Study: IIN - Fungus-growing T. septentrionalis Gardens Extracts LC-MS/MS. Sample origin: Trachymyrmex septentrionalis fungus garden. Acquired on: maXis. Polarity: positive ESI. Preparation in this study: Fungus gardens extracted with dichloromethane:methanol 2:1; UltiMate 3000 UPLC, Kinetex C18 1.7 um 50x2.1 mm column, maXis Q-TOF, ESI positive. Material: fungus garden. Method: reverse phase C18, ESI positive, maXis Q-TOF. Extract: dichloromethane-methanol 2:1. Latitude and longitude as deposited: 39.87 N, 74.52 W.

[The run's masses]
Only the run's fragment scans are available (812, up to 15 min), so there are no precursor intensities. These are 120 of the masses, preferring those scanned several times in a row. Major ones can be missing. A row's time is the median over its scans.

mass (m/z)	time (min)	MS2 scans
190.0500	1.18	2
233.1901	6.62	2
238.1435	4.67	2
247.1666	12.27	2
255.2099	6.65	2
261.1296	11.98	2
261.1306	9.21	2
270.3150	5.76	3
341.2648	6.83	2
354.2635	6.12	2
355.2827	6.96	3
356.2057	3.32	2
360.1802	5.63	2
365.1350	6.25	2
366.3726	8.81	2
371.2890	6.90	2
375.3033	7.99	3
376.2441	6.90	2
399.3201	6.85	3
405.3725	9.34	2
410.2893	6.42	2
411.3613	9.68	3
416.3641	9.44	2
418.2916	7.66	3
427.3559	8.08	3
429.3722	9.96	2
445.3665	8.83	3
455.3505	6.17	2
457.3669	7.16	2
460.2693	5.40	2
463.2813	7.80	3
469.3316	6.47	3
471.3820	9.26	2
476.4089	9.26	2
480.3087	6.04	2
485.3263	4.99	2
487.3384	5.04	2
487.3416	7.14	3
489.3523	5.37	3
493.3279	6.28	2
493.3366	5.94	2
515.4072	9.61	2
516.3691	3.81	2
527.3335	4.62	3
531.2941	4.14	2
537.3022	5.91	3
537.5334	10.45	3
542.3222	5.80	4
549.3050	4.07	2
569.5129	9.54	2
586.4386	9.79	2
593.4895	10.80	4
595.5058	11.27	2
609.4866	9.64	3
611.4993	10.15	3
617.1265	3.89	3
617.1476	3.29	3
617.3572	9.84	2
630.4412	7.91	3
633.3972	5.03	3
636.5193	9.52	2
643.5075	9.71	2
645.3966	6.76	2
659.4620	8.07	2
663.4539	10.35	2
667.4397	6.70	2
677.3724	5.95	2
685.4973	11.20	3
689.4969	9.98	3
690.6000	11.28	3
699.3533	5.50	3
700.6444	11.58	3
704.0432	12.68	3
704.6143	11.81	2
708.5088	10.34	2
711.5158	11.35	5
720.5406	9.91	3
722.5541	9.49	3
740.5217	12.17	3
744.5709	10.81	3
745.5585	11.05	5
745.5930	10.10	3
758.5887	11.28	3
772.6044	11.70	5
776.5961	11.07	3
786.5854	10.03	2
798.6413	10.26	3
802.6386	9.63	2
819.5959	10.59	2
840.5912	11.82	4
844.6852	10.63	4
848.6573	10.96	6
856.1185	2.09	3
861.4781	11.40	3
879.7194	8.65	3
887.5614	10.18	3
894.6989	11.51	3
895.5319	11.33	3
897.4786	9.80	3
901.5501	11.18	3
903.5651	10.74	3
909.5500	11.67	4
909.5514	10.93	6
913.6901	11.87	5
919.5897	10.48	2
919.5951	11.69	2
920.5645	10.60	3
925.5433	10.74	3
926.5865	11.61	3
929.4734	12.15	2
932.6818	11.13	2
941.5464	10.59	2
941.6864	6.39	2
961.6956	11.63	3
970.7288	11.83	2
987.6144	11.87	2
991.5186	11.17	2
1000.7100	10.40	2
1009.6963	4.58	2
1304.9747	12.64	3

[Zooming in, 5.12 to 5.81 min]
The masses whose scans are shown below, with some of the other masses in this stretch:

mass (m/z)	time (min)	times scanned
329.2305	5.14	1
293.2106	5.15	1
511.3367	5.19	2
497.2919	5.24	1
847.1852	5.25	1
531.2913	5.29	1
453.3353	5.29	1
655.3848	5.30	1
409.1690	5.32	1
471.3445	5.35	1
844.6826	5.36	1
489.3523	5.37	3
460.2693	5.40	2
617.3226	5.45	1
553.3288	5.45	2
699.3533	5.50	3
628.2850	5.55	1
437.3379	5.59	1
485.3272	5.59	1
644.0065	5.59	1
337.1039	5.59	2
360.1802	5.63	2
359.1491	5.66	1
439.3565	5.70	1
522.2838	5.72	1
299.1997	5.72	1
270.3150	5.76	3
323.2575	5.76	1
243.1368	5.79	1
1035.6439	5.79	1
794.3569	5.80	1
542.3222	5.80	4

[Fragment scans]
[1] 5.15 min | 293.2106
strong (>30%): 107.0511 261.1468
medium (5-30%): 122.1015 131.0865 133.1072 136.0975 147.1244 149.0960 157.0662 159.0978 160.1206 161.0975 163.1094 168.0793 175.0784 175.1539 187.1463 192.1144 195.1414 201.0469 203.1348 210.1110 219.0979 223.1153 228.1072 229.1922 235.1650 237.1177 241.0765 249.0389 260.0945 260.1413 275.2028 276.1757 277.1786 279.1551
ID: Tentative composition C18H29O3+. Much of the strong signal is not assigned to this ion.

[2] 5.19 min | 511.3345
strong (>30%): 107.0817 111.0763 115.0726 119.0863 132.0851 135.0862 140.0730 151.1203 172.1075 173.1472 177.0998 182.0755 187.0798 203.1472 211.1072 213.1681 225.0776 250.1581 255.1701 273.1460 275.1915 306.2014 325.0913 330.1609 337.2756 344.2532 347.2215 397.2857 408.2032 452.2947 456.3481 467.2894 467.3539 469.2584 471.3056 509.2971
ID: Tentative composition C30H48NaO5+. Another ion of the same compound would help confirm this. Much of the strong signal is not assigned to this ion.

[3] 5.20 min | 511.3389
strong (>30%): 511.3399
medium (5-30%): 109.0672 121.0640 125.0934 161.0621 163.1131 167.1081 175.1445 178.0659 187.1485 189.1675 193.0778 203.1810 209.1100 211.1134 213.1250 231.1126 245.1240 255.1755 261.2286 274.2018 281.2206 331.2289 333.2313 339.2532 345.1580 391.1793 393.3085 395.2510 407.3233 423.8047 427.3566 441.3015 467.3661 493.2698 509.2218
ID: Tentative composition C30H48NaO5+. Another ion of the same compound would help confirm this.

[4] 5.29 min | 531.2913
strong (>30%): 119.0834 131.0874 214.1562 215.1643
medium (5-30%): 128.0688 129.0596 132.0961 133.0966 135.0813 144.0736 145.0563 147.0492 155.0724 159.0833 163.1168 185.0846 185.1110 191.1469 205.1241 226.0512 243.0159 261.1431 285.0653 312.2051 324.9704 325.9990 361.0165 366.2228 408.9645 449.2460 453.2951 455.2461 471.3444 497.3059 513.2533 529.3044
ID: Losses from the precursor: H2S to 497.3059. Small ions: 135.0813 C9H11O+.

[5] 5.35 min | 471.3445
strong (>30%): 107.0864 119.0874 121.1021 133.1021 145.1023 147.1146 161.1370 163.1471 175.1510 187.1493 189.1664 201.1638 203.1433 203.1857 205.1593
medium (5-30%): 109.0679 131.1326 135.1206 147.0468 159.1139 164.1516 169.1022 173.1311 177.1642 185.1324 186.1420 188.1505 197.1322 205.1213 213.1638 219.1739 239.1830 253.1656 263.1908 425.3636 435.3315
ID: Ion formula C30H47O4+; adduct and structure open.
Peak formulas, by exact mass: 107.0864 C8H11+; 121.1021 C9H13+; 133.1021 C10H13+; 145.1023 C11H13+; 163.1471 C12H19+; 169.1022 C13H13+; 173.1311 C13H17+; 177.1642 C13H21+; 185.1324 C14H17+; 187.1493 C14H19+; 197.1322 C15H17+; 201.1638 C15H21+; 203.1433 C14H19O+; 205.1213 C13H17O2+; 205.1593 C14H21O+; 213.1638 C16H21+; 219.1739 C15H23O+

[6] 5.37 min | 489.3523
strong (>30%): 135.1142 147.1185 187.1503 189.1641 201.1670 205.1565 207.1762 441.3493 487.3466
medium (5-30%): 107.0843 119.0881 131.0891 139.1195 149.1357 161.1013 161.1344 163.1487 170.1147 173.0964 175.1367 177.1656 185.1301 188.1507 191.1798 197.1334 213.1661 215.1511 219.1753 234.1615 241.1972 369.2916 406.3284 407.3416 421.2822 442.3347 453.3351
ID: Tentative composition C30H49O5+. This scan alone may not settle the call. Much of the strong signal is not assigned to this ion.

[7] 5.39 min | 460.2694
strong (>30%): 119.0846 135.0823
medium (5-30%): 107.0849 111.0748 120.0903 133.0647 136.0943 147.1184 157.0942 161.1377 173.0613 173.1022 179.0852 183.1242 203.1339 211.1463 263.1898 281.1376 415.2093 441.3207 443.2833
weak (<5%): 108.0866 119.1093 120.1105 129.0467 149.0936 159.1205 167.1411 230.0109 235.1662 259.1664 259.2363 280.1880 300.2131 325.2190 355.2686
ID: Ion formula C26H38NO6+; adduct and structure open. This scan alone may not settle the call.
Peak formulas, by exact mass: 107.0849 C8H11+; 119.0846 C9H11+; 133.0647 C9H9O+; 179.0852 C14H11+; 211.1463 C16H19+; 281.1376 C15H21O5+ loss of C11H17NO; 415.2093 C24H31O6+ loss of C2H7N

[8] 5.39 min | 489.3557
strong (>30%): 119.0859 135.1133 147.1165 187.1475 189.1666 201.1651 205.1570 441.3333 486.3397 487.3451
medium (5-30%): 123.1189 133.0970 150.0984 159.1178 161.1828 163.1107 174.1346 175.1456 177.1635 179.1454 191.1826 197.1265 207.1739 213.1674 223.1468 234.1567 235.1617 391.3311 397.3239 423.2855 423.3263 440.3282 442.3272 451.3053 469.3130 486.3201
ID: Ion formula C30H49O5+; adduct and structure open.

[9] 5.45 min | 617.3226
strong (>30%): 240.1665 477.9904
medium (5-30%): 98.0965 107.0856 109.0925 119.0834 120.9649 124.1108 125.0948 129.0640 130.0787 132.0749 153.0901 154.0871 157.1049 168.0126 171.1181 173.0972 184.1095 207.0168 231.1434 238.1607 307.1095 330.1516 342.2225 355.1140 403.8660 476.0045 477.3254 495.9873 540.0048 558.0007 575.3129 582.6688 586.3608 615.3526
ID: Losses from the precursor: C2H2O to 575.3129. Small ions: 154.0871 C8H12NO2+, 107.0856 C8H11+, 98.0965 C6H12N+.

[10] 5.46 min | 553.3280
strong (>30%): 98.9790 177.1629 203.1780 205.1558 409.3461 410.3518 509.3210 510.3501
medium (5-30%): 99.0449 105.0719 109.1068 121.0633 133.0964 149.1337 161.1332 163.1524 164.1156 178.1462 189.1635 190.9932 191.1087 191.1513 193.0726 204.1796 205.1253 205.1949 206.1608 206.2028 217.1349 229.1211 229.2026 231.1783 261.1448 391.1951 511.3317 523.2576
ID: Small ions: 161.1332 C12H17+, 149.1337 C11H17+, 133.0964 C5H13N2O2+, 99.0449 C5H7O2+.

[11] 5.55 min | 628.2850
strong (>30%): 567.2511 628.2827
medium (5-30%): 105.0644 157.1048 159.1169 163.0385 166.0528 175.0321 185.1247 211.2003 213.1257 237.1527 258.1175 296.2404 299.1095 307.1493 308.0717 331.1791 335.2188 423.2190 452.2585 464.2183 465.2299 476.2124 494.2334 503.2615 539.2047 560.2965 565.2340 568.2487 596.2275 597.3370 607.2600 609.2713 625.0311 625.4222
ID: Small ions: 159.1169 C12H15+, 105.0644 C3H9N2O2+.

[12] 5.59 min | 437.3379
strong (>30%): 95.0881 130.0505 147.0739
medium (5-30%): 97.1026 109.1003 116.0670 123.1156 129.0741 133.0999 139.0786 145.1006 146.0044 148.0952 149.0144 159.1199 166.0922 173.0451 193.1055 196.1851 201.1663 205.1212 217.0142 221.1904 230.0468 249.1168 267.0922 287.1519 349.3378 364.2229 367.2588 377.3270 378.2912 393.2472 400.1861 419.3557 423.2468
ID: Tentative composition C25H45N2O4+. Much of the strong signal is not assigned to this ion.

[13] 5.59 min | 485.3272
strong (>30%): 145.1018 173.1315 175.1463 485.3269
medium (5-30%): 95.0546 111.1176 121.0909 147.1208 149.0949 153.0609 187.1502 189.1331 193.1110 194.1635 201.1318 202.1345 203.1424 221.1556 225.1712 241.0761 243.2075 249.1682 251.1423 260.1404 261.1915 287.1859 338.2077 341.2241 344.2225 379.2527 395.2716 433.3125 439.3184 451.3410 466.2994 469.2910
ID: Tentative composition C30H45O5+.

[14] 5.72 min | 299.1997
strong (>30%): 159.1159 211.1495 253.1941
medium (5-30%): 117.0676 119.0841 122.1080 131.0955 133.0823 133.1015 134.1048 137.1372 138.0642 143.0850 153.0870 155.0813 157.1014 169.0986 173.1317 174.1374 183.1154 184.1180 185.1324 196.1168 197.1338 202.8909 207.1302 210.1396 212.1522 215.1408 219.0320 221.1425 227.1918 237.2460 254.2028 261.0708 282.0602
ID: Ion formula C20H27O2+; adduct and structure open.
Peak formulas, by exact mass: 119.0841 C9H11+ loss of C11H16O2; 133.1015 C10H13+ loss of C10H14O2; 143.0850 C11H11+ loss of C9H16O2; 157.1014 C12H13+ loss of C8H14O2; 159.1159 C12H15+ loss of C8H12O2; 173.1317 C13H17+ loss of C7H10O2; 183.1154 C14H15+ loss of C6H12O2; 185.1324 C14H17+ loss of C6H10O2; 197.1338 C15H17+ loss of C5H10O2; 211.1495 C16H19+ loss of C4H8O2; 253.1941 C19H25+ loss of CH2O2
Candidates for C20H28O3 [M+H-H2O]+, with the chance of each: CC(C)c1ccc2c(c1)C(O)CC1C(C)(C(=O)O)CCCC21C (0.10); not listed (0.90)

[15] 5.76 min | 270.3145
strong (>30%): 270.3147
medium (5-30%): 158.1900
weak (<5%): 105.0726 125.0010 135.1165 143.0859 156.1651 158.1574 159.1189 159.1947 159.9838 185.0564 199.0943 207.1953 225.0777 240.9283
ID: Tentative composition C18H40N+.
Peak formulas, by exact mass: 158.1900 C10H24N+ loss of C8H16; 270.3147 precursor

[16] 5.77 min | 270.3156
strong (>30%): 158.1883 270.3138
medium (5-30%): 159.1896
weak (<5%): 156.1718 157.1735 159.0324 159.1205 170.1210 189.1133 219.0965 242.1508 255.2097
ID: Ion formula C18H40N+; adduct and structure open. This scan alone may not settle the call.

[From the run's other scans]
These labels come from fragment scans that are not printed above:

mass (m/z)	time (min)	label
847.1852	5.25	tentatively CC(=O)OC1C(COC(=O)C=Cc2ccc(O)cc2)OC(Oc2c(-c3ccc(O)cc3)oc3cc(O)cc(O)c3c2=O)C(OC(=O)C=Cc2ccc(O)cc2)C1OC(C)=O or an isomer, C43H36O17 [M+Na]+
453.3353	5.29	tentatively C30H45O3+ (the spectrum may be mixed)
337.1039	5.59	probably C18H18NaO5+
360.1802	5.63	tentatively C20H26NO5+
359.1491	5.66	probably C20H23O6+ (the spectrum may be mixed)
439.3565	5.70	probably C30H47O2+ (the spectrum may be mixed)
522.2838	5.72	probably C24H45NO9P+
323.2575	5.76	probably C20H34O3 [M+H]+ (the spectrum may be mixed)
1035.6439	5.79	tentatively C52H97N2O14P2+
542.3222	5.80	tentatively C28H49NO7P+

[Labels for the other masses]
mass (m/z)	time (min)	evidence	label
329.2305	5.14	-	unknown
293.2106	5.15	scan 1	tentatively C18H29O3+ (the spectrum may be mixed)
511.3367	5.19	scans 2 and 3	tentatively C30H48NaO5+ (the spectrum may be mixed)
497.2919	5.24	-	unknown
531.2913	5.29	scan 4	unknown
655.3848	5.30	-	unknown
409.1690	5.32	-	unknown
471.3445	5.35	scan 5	C30H47O4+
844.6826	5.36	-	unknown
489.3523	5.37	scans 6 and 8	tentatively C30H49O5+ (the spectrum may be mixed)
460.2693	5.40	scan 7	probably C26H38NO6+
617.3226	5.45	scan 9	unknown
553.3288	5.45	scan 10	unknown
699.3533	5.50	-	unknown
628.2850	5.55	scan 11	unknown
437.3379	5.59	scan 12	tentatively C25H45N2O4+ (the spectrum may be mixed)
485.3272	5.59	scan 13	tentatively C30H45O5+
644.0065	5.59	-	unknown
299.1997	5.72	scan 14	C20H27O2+
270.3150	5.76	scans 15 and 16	tentatively C18H40N+
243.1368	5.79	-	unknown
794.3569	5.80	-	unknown